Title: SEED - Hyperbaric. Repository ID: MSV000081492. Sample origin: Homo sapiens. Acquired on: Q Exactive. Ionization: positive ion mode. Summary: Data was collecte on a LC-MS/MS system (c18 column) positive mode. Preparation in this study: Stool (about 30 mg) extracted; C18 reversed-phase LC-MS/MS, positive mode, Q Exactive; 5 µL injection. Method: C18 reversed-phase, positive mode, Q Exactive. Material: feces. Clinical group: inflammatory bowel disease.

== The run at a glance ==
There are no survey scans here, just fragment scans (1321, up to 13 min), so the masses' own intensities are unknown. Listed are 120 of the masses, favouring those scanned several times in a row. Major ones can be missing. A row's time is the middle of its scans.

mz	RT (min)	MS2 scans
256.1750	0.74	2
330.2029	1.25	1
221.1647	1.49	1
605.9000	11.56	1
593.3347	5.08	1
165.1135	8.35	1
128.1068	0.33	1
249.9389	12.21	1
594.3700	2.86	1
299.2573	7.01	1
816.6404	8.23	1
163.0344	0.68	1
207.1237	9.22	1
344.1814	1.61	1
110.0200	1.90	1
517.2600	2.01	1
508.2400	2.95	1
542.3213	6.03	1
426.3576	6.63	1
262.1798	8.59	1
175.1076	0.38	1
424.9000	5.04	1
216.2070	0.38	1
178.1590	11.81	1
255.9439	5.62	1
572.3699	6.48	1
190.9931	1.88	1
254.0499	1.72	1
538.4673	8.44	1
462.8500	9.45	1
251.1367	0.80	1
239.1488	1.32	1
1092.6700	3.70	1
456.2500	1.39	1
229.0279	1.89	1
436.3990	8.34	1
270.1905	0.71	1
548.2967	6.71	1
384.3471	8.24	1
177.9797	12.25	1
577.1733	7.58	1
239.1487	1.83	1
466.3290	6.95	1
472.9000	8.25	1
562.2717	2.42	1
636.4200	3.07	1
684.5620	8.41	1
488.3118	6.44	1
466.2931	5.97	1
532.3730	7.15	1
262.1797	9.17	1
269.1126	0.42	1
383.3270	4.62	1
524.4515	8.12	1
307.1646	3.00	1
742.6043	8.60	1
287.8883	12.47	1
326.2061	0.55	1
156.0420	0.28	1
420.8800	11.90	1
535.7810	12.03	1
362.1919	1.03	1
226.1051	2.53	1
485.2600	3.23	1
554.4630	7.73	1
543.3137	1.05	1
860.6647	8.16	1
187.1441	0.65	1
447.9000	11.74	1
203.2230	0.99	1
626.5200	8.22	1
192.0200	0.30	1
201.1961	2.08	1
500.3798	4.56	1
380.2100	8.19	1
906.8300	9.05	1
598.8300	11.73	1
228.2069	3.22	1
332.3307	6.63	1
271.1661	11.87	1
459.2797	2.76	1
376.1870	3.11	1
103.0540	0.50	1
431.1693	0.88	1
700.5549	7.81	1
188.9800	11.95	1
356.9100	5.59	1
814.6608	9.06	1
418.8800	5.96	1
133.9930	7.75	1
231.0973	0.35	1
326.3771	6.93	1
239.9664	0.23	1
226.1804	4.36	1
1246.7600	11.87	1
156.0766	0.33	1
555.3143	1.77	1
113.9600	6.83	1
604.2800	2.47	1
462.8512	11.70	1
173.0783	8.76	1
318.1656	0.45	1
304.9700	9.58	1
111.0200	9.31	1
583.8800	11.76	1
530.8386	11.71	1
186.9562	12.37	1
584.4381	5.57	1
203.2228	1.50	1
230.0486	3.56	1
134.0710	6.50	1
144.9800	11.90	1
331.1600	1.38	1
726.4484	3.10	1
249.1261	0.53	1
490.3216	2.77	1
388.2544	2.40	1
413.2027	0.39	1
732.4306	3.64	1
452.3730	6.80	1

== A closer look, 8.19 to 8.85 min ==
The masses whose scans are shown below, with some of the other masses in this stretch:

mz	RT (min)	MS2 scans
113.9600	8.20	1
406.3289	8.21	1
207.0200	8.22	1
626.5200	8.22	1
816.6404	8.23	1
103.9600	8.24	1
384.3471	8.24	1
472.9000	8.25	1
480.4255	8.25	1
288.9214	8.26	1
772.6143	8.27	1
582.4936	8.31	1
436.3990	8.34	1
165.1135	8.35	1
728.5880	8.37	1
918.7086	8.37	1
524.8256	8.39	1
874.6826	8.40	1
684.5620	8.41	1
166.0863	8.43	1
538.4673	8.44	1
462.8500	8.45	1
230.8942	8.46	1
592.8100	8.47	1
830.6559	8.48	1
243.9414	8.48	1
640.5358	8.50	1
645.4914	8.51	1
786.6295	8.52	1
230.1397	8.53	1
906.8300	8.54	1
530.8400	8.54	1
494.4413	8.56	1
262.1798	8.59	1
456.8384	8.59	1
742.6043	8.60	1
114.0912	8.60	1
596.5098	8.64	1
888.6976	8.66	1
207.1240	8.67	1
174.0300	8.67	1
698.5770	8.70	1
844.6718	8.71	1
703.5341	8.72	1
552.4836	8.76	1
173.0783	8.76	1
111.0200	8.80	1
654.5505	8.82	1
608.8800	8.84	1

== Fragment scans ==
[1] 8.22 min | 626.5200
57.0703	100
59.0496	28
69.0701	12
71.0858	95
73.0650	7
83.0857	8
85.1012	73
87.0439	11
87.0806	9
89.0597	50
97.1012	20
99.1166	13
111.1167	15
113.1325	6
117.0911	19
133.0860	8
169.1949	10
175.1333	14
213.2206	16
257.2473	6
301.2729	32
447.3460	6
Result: Tentatively CCCCCCCCCCCCCCOCC(C)OCC(C)OCC(C)OCCOCCOCCOCCOCCO or a related isomer (C33H68O9, [M+NH4]+). (p = 0.51). Likely class: Organooxygen compounds.
Peaks: m/z 301.2729 C18H37O3+; m/z 257.2473 C16H33O2+; m/z 213.2206 C14H29O+; m/z 175.1333 C9H19O3+; m/z 169.1949 C12H25+; m/z 117.0911 C6H13O2+; m/z 113.1325 C8H17+; m/z 111.1167 C8H15+; m/z 99.1166 C7H15+; m/z 97.1012 C7H13+; m/z 87.0806 C5H11O+; m/z 87.0439 C4H7O2+; m/z 85.1012 C6H13+; m/z 83.0857 C6H11+; m/z 73.0650 C4H9O+; m/z 71.0858 C5H11+; m/z 69.0701 C5H9+; m/z 59.0496 C3H7O+; m/z 57.0703 C4H9+

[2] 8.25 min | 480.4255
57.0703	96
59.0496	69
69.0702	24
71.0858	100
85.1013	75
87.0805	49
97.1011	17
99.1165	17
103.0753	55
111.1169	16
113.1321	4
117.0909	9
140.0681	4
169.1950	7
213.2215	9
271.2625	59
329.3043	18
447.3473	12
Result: Ion C26H58NO6+, likely [M+NH4]+ of C26H54O6; structure open. (p = 0.82). Likely class: Organooxygen compounds.
Ranked candidates for C26H54O6 [M+NH4]+: CCCCCCCCCCCCOCCOCC(C)OCC(C)OCC(C)OCC(C)O (in silico): 12%; not listed: 88%
Peaks: m/z 213.2215 C14H29O+; m/z 169.1950 C12H25+; m/z 117.0909 C6H13O2+; m/z 113.1321 C8H17+; m/z 111.1169 C8H15+; m/z 103.0753 C5H11O2+; m/z 99.1165 C7H15+; m/z 97.1011 C7H13+; m/z 87.0805 C5H11O+; m/z 85.1013 C6H13+; m/z 71.0858 C5H11+; m/z 69.0702 C5H9+; m/z 59.0496 C3H7O+; m/z 57.0703 C4H9+

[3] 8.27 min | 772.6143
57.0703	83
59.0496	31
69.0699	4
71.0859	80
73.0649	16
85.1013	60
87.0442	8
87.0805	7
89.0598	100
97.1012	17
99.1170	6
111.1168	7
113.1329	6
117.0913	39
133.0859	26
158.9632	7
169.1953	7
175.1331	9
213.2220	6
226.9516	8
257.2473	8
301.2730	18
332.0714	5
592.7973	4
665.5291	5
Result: Tentatively CCCCCCCCCCCCCCCCCCOCCOCCOCCOCCOCCOCCOCCOCCOCCOCCOCCO or a related isomer (C40H82O12, [M+NH4]+). (p = 0.56). Likely class: Organooxygen compounds.
Peaks: m/z 301.2730 C18H37O3+; m/z 257.2473 C16H33O2+; m/z 213.2220 C14H29O+; m/z 175.1331 C9H19O3+; m/z 169.1953 C12H25+; m/z 133.0859 C6H13O3+; m/z 117.0913 C6H13O2+; m/z 113.1329 C8H17+; m/z 111.1168 C8H15+; m/z 99.1170 C7H15+; m/z 97.1012 C7H13+; m/z 89.0598 C4H9O2+; m/z 87.0805 C5H11O+; m/z 87.0442 C4H7O2+; m/z 85.1013 C6H13+; m/z 73.0649 C4H9O+; m/z 71.0859 C5H11+; m/z 69.0699 C5H9+; m/z 59.0496 C3H7O+; m/z 57.0703 C4H9+

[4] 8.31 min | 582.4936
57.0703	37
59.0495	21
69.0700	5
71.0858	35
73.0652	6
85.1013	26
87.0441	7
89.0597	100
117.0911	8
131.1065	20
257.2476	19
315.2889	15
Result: Ion C31H68NO8+, likely [M+NH4]+ of C31H64O8; structure open. (p = 0.99). Likely class: Organooxygen compounds.
Ranked candidates for C31H64O8 [M+NH4]+: CCCCCCCCCCCCOCC(C)OCC(C)OCC(C)OCC(C)OCC(C)OCCOCCO: 9%; CCCCCCCCCCCCCOCC(C)OCC(C)OCC(C)OCC(C)OCCOCCOCCO: 4%; not listed: 87%
Peaks: m/z 315.2889 C19H39O3+; m/z 257.2476 C16H33O2+; m/z 131.1065 C7H15O2+; m/z 117.0911 C6H13O2+; m/z 87.0441 C4H7O2+; m/z 85.1013 C6H13+; m/z 73.0652 C4H9O+; m/z 71.0858 C5H11+; m/z 69.0700 C5H9+; m/z 59.0495 C3H7O+; m/z 57.0703 C4H9+

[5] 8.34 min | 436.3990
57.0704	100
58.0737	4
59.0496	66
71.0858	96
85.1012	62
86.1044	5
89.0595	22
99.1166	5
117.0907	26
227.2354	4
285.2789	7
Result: Tentatively CCCCCCCCCCCCOCC(C)OCC(C)OCC(C)OCC(C)O or a related isomer (C24H50O5, [M+NH4]+). (p = 0.57). Likely class: Organooxygen compounds.
Peaks: m/z 117.0907 C6H13O2+; m/z 99.1166 C7H15+; m/z 85.1012 C6H13+; m/z 71.0858 C5H11+; m/z 59.0496 C3H7O+; m/z 57.0704 C4H9+

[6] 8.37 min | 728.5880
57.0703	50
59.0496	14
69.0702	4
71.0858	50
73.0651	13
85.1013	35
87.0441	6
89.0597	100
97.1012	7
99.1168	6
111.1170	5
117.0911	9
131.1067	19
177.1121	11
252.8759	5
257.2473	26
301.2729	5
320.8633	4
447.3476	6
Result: Tentatively CCCCCCCCCCCCCCCCCCOCCOCCOCCOCCOCCOCCOCCOCCOCCOCCO or a related isomer (C38H78O11, [M+NH4]+). (p = 0.67). Likely class: Organooxygen compounds.
Peaks: m/z 301.2729 C18H37O3+; m/z 257.2473 C16H33O2+; m/z 131.1067 C7H15O2+; m/z 117.0911 C6H13O2+; m/z 111.1170 C8H15+; m/z 99.1168 C7H15+; m/z 97.1012 C7H13+; m/z 87.0441 C4H7O2+; m/z 85.1013 C6H13+; m/z 73.0651 C4H9O+; m/z 71.0858 C5H11+; m/z 69.0702 C5H9+; m/z 59.0496 C3H7O+; m/z 57.0703 C4H9+

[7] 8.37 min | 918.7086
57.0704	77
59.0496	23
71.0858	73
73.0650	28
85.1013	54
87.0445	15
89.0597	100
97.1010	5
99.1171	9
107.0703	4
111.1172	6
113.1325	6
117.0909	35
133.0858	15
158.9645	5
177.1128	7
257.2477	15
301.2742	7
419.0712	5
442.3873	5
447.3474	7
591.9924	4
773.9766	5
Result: Low-mass fragments fit 133.0858 C6H13O3+, 117.0909 C6H13O2+, 113.1325 C8H17+, 111.1172 C8H15+, 99.1171 C7H15+, 89.0597 C4H9O2+, 87.0445 C4H7O2+, 85.1013 C6H13+, 73.0650 C4H9O+, 71.0858 C5H11+, 59.0496 C3H7O+, 57.0704 C4H9+. Possible markers: 133.0858 (polyethylene glycol unit), 89.0597 (polyethylene glycol unit). No formula scored well. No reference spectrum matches.

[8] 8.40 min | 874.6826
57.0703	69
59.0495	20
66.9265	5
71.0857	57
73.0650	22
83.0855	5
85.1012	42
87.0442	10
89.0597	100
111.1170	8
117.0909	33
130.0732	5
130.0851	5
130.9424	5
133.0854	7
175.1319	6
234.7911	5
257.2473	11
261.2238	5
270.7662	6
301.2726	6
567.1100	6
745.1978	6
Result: Low-mass fragments fit 117.0909 C6H13O2+, 111.1170 C8H15+, 89.0597 C4H9O2+, 87.0442 C4H7O2+, 85.1012 C6H13+, 83.0855 C6H11+, 73.0650 C4H9O+, 71.0857 C5H11+, 59.0495 C3H7O+, 57.0703 C4H9+. Possible markers: 89.0597 (polyethylene glycol unit). No formula scored well. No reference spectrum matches.

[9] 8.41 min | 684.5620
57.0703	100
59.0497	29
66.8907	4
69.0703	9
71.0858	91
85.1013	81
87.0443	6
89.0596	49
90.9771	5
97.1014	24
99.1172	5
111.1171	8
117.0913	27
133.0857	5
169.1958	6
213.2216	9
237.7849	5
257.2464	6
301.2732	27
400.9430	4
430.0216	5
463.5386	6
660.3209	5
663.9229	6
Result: Tentatively CCCCCCCCCCCCOCC(C)OCC(C)OCC(C)OCC(C)OCC(C)OCC(C)OCCOCCOCCO or a related isomer (C36H74O10, [M+NH4]+). (p = 0.52). Likely class: Organooxygen compounds.
Ranked candidates for C36H74O10 [M+NH4]+: CCCCCCCCCCCCOCC(C)OCC(C)OCC(C)OCC(C)OCC(C)OCC(C)OCCOCCOCCO: 36%; CCCCCCCCCCCCCCCOCC(C)OCC(C)OCC(C)OCCOCCOCCOCCOCCOCCO: 8%; CCCCCCCCCCCCCCOCC(C)OCC(C)OCC(C)OCC(C)OCCOCCOCCOCCOCCO: 7%; CCCCCCCCCCCCCOCC(C)OCC(C)OCC(C)OCC(C)OCC(C)OCCOCCOCCOCCO: 4%; not listed: 45%
Peaks: m/z 301.2732 C18H37O3+; m/z 213.2216 C14H29O+; m/z 169.1958 C12H25+; m/z 117.0913 C6H13O2+; m/z 111.1171 C8H15+; m/z 99.1172 C7H15+; m/z 97.1014 C7H13+; m/z 87.0443 C4H7O2+; m/z 85.1013 C6H13+; m/z 71.0858 C5H11+; m/z 69.0703 C5H9+; m/z 59.0497 C3H7O+; m/z 57.0703 C4H9+

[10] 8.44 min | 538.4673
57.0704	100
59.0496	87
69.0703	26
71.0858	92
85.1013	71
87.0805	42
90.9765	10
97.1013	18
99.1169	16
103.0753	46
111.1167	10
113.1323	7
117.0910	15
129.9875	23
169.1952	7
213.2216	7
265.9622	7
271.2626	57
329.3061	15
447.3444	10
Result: Tentatively CCCCCCCCCCCCCOCC(C)OCC(C)OCC(C)OCC(C)OCCOCCO or a related isomer (C29H60O7, [M+NH4]+). (p = 0.51). Likely class: Organooxygen compounds.
Peaks: m/z 271.2626 C17H35O2+; m/z 213.2216 C14H29O+; m/z 169.1952 C12H25+; m/z 117.0910 C6H13O2+; m/z 113.1323 C8H17+; m/z 111.1167 C8H15+; m/z 103.0753 C5H11O2+; m/z 99.1169 C7H15+; m/z 97.1013 C7H13+; m/z 87.0805 C5H11O+; m/z 85.1013 C6H13+; m/z 71.0858 C5H11+; m/z 69.0703 C5H9+; m/z 59.0496 C3H7O+; m/z 57.0704 C4H9+

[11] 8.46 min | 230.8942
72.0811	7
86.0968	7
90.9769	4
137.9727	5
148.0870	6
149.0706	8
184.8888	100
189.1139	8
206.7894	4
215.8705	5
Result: Losses from the precursor: CH2O2 to 184.8888. No formula scored well. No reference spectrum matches.

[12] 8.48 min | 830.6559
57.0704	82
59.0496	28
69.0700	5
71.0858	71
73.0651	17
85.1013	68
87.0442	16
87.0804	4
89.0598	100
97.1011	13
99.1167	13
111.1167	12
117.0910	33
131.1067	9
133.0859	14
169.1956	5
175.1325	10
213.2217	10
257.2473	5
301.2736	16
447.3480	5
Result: Tentative composition C43H92NO13+. (p = 0.61).
Peaks: m/z 447.3480 C28H47O4+; m/z 301.2736 C18H37O3+; m/z 257.2473 C16H33O2+; m/z 213.2217 C14H29O+; m/z 175.1325 C9H19O3+; m/z 169.1956 C12H25+; m/z 133.0859 C6H13O3+; m/z 131.1067 C7H15O2+; m/z 117.0910 C6H13O2+; m/z 111.1167 C8H15+; m/z 99.1167 C7H15+; m/z 97.1011 C7H13+; m/z 89.0598 C4H9O2+; m/z 87.0804 C5H11O+; m/z 87.0442 C4H7O2+; m/z 85.1013 C6H13+; m/z 73.0651 C4H9O+; m/z 71.0858 C5H11+; m/z 69.0700 C5H9+; m/z 59.0496 C3H7O+; m/z 57.0704 C4H9+

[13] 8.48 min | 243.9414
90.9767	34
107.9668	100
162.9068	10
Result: Reads as inorganic or metal-containing ion. (p = 0.80)

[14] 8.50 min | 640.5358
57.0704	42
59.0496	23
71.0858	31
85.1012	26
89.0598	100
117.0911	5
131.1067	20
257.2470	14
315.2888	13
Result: Ion C34H74NO9+, likely [M+NH4]+ of C34H70O9; structure open. (p = 0.92). Likely class: Organooxygen compounds.
Ranked candidates for C34H70O9 [M+NH4]+: CCCCCCCCCCCCOCC(C)OCC(C)OCC(C)OCC(C)OCC(C)OCC(C)OCCOCCO: 24%; CCCCCCCCCCCCCOCC(C)OCC(C)OCC(C)OCC(C)OCC(C)OCCOCCOCCO: 4%; not listed: 72%
Peaks: m/z 315.2888 C19H39O3+; m/z 257.2470 C16H33O2+; m/z 131.1067 C7H15O2+; m/z 117.0911 C6H13O2+; m/z 85.1012 C6H13+; m/z 71.0858 C5H11+; m/z 59.0496 C3H7O+; m/z 57.0704 C4H9+

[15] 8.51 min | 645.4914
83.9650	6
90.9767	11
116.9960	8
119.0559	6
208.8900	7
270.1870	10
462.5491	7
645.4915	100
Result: Appears at about the same time as scan 14, and the two masses fit one molecule, C34H70O9, as [M+NH4]+ there and [M+Na]+ here. That would make the ion C34H70NaO9+.

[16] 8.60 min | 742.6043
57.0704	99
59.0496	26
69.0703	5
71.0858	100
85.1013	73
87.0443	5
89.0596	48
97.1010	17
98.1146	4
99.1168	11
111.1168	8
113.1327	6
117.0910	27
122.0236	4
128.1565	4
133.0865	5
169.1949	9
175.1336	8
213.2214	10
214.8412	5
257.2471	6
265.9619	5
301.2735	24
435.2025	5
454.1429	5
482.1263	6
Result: Ion C39H84NO11+, likely [M+NH4]+ of C39H80O11; structure open. (p = 0.86). Likely class: Organooxygen compounds.
Ranked candidates for C39H80O11 [M+NH4]+: CCCCCCCCCCCCOCCOCCOCCOCCOCCOCCOCCOCCOCCOCCOCCCCCCC: 5%; CCCCCCCCCCCCOCCOCCOCCOCC(C)OCC(C)OCC(C)OCC(C)OCC(C)OCC(C)OCC(C)O (in silico): 5%; CCCCCCCCCCCCOCC(C)OCC(C)OCC(C)OCC(C)OCC(C)OCC(C)OCC(C)OCCOCCOCCO (in silico): 3%; not listed: 87%
Peaks: m/z 301.2735 C18H37O3+; m/z 257.2471 C16H33O2+; m/z 213.2214 C14H29O+; m/z 175.1336 C9H19O3+; m/z 169.1949 C12H25+; m/z 117.0910 C6H13O2+; m/z 113.1327 C8H17+; m/z 111.1168 C8H15+; m/z 99.1168 C7H15+; m/z 97.1010 C7H13+; m/z 87.0443 C4H7O2+; m/z 85.1013 C6H13+; m/z 71.0858 C5H11+; m/z 69.0703 C5H9+; m/z 59.0496 C3H7O+; m/z 57.0704 C4H9+

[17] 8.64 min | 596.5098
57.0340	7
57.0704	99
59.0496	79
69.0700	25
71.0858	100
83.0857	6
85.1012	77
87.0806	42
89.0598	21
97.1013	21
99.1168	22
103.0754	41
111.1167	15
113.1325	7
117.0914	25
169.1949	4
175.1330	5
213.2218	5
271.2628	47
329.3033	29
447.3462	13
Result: Tentatively CCCCCCCCCCCCCOCC(C)OCC(C)OCC(C)OCC(C)OCC(C)OCCOCCO or a related isomer (C32H66O8, [M+NH4]+). (p = 0.51). Likely class: Organooxygen compounds.
Ranked candidates for C32H66O8 [M+NH4]+: CCCCCCCCCCCCCOCC(C)OCC(C)OCC(C)OCC(C)OCC(C)OCCOCCO: 25%; CCCCCCCCCCCCCCOCC(C)OCC(C)OCC(C)OCC(C)OCCOCCOCCO: 3%; not listed: 72%
Peaks: m/z 271.2628 C17H35O2+; m/z 213.2218 C14H29O+; m/z 175.1330 C9H19O3+; m/z 169.1949 C12H25+; m/z 117.0914 C6H13O2+; m/z 113.1325 C8H17+; m/z 111.1167 C8H15+; m/z 103.0754 C5H11O2+; m/z 99.1168 C7H15+; m/z 97.1013 C7H13+; m/z 87.0806 C5H11O+; m/z 85.1012 C6H13+; m/z 83.0857 C6H11+; m/z 71.0858 C5H11+; m/z 69.0700 C5H9+; m/z 59.0496 C3H7O+; m/z 57.0704 C4H9+; m/z 57.0340 C3H5O+

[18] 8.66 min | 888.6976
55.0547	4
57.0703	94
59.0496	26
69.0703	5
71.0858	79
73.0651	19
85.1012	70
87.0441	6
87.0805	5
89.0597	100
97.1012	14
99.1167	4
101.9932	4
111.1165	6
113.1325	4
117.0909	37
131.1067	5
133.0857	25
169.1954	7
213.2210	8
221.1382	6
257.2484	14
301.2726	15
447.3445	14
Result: Ion C46H98NO14+, likely [M+NH4]+ of C46H94O14; structure open. (p = 0.71). Likely class: Organooxygen compounds.
Peaks: m/z 301.2726 C18H37O3+; m/z 257.2484 C16H33O2+; m/z 221.1382 C10H21O5+; m/z 213.2210 C14H29O+; m/z 169.1954 C12H25+; m/z 133.0857 C6H13O3+; m/z 131.1067 C7H15O2+; m/z 117.0909 C6H13O2+; m/z 113.1325 C8H17+; m/z 111.1165 C8H15+; m/z 99.1167 C7H15+; m/z 97.1012 C7H13+; m/z 89.0597 C4H9O2+; m/z 87.0805 C5H11O+; m/z 87.0441 C4H7O2+; m/z 85.1012 C6H13+; m/z 73.0651 C4H9O+; m/z 71.0858 C5H11+; m/z 69.0703 C5H9+; m/z 59.0496 C3H7O+; m/z 57.0703 C4H9+; m/z 55.0547 C4H7+

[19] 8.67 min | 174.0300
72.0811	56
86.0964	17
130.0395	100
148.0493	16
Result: Losses from the precursor: CO2 to 130.0395. Low-mass fragments fit 130.0395 C7H4N3+. No formula scored well. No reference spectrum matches.

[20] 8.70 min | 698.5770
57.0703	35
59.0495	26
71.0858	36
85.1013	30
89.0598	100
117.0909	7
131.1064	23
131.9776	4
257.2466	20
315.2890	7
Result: Tentatively CCCCCCCCCCCCCCOCC(C)OCC(C)OCC(C)OCC(C)OCC(C)OCCOCCOCCOCCO or a related isomer (C37H76O10, [M+NH4]+). (p = 0.52). Likely class: Organooxygen compounds.
Peaks: m/z 315.2890 C19H39O3+; m/z 257.2466 C16H33O2+; m/z 131.1064 C7H15O2+; m/z 117.0909 C6H13O2+; m/z 85.1013 C6H13+; m/z 71.0858 C5H11+; m/z 59.0495 C3H7O+; m/z 57.0703 C4H9+

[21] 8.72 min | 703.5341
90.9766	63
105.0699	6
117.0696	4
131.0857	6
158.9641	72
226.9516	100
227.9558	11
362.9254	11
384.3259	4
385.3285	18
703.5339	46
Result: Comes out with scan 20, and together they fit one molecule, C37H76O10, as [M+NH4]+ there and [M+Na]+ here. That would make the ion C37H76NaO10+.

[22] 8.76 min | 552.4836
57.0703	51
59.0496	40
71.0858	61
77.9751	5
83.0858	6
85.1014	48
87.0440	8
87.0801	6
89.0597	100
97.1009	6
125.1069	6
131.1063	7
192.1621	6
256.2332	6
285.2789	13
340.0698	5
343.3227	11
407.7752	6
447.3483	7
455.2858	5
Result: Ion C30H66NO7+, likely [M+NH4]+ of C30H62O7; structure open. (p = 0.77). Likely class: Organooxygen compounds.
Ranked candidates for C30H62O7 [M+NH4]+: CCCCCCCCCCCCOCC(C)OCC(C)OCC(C)OCC(C)OCC(C)OCC(C)O: 38%; CCCCCCCCCCCCCCCOCC(C)OCC(C)OCC(C)OCCOCCOCCO: 5%; not listed: 57%
Peaks: m/z 285.2789 C18H37O2+; m/z 131.1063 C7H15O2+; m/z 97.1009 C7H13+; m/z 87.0801 C5H11O+; m/z 87.0440 C4H7O2+; m/z 85.1014 C6H13+; m/z 83.0858 C6H11+; m/z 71.0858 C5H11+; m/z 59.0496 C3H7O+; m/z 57.0703 C4H9+

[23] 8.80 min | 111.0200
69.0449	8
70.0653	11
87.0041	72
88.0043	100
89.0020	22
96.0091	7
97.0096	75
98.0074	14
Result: No formula scored well. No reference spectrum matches.

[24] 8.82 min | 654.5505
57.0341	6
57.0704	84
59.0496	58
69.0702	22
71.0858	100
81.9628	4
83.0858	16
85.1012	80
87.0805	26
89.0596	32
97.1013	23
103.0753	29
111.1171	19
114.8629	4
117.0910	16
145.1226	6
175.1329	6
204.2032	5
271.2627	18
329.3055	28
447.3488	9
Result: Tentatively CCCCCCCCCCCCCCOCC(C)OCC(C)OCC(C)OCC(C)OCC(C)OCCOCCOCCO or a related isomer (C35H72O9, [M+NH4]+). (p = 0.51).
Ranked candidates for C35H72O9 [M+NH4]+: CCCCCCCCCCCCCCOCC(C)OCC(C)OCC(C)OCC(C)OCC(C)OCCOCCOCCO: 33%; CCCCCCCCCCCCCCCOCC(C)OCC(C)OCC(C)OCC(C)OCCOCCOCCOCCO: 10%; CCCCCCCCCCCCCOCC(C)OCC(C)OCC(C)OCC(C)OCC(C)OCC(C)OCCOCCO: 7%; not listed: 50%
Peaks: m/z 329.3055 C20H41O3+; m/z 271.2627 C17H35O2+; m/z 175.1329 C9H19O3+; m/z 145.1226 C8H17O2+; m/z 117.0910 C6H13O2+; m/z 111.1171 C8H15+; m/z 103.0753 C5H11O2+; m/z 97.1013 C7H13+; m/z 87.0805 C5H11O+; m/z 85.1012 C6H13+; m/z 83.0858 C6H11+; m/z 71.0858 C5H11+; m/z 69.0702 C5H9+; m/z 59.0496 C3H7O+; m/z 57.0704 C4H9+; m/z 57.0341 C3H5O+

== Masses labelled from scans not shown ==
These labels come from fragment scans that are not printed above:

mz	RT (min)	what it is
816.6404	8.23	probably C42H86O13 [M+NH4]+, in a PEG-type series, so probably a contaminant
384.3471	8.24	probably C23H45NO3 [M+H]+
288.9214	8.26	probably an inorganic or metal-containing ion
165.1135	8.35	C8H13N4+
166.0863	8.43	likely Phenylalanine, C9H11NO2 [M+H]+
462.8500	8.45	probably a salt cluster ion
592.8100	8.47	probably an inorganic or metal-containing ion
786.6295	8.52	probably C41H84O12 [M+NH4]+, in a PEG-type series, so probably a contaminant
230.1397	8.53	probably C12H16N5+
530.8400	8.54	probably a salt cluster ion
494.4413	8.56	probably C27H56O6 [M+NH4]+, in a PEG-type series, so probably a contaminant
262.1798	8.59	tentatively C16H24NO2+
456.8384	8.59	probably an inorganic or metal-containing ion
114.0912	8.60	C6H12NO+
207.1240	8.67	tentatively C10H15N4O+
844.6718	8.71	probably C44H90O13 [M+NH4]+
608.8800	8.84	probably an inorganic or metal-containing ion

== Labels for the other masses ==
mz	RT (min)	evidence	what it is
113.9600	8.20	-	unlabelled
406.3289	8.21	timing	probably [M+Na]+ of the molecule that gives 384.3471 (C23H45NO3)
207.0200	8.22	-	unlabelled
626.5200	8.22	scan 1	tentatively CCCCCCCCCCCCCCOCC(C)OCC(C)OCC(C)OCCOCCOCCOCCOCCO or an isomer, C33H68O9 [M+NH4]+, usually a lab contaminant
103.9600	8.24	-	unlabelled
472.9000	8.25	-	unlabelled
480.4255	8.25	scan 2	probably C26H54O6 [M+NH4]+, in a PEG-type series, so probably a contaminant
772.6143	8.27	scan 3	tentatively CCCCCCCCCCCCCCCCCCOCCOCCOCCOCCOCCOCCOCCOCCOCCOCCOCCO or an isomer, C40H82O12 [M+NH4]+, usually a lab contaminant
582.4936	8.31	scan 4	probably C31H64O8 [M+NH4]+, in a PEG-type series, so probably a contaminant
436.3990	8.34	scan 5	tentatively CCCCCCCCCCCCOCC(C)OCC(C)OCC(C)OCC(C)O or an isomer, C24H50O5 [M+NH4]+, usually a lab contaminant
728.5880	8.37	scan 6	tentatively CCCCCCCCCCCCCCCCCCOCCOCCOCCOCCOCCOCCOCCOCCOCCOCCO or an isomer, C38H78O11 [M+NH4]+, usually a lab contaminant
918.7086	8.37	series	probably an ethoxylated polymer, one of a series 44.026 Da apart in neutral mass
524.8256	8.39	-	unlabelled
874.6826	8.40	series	probably an ethoxylated polymer, one of a series 44.026 Da apart in neutral mass
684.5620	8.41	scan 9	tentatively CCCCCCCCCCCCOCC(C)OCC(C)OCC(C)OCC(C)OCC(C)OCC(C)OCCOCCOCCO or an isomer, C36H74O10 [M+NH4]+, usually a lab contaminant
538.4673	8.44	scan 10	tentatively CCCCCCCCCCCCCOCC(C)OCC(C)OCC(C)OCC(C)OCCOCCO or an isomer, C29H60O7 [M+NH4]+, usually a lab contaminant
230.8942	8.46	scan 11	unlabelled
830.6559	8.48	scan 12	tentatively C43H92NO13+, in a PEG-type series, so probably a contaminant
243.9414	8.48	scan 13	probably an inorganic or metal-containing ion
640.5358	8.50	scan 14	probably C34H70O9 [M+NH4]+, in a PEG-type series, so probably a contaminant
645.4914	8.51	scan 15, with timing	probably [M+Na]+ of the molecule that gives 640.5358 (C34H70O9), in a PEG-type series, so probably a contaminant
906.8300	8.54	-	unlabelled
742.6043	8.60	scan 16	probably C39H80O11 [M+NH4]+, in a PEG-type series, so probably a contaminant
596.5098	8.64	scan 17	tentatively CCCCCCCCCCCCCOCC(C)OCC(C)OCC(C)OCC(C)OCC(C)OCCOCCO or an isomer, C32H66O8 [M+NH4]+, usually a lab contaminant
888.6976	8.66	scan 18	probably C46H94O14 [M+NH4]+
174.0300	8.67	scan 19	unlabelled
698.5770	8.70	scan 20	tentatively CCCCCCCCCCCCCCOCC(C)OCC(C)OCC(C)OCC(C)OCC(C)OCCOCCOCCOCCO or an isomer, C37H76O10 [M+NH4]+, usually a lab contaminant
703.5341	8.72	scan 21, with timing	probably [M+Na]+ of the molecule that gives 698.5770 (C37H76O10), usually a lab contaminant
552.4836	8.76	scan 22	probably C30H62O7 [M+NH4]+, in a PEG-type series, so probably a contaminant
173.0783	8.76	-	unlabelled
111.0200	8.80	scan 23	unlabelled
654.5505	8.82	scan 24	tentatively CCCCCCCCCCCCCCOCC(C)OCC(C)OCC(C)OCC(C)OCC(C)OCCOCCOCCO or an isomer, C35H72O9 [M+NH4]+, usually a lab contaminant

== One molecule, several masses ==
- At 8.24 min, 2 masses probably come from one molecule, C23H45NO3: 384.3471 [M+H]+ and 406.3289 [M+Na]+.
- At 8.50 min, 2 masses probably come from one molecule, C34H70O9, in a PEG-type series, so probably a contaminant: 640.5358 [M+NH4]+ and 645.4914 [M+Na]+.
- At 8.70 min, 2 masses probably come from one molecule, tentatively CCCCCCCCCCCCCCOCC(C)OCC(C)OCC(C)OCC(C)OCC(C)OCCOCCOCCOCCO or an isomer (C37H76O10), usually a lab contaminant: 698.5770 [M+NH4]+ and 703.5341 [M+Na]+.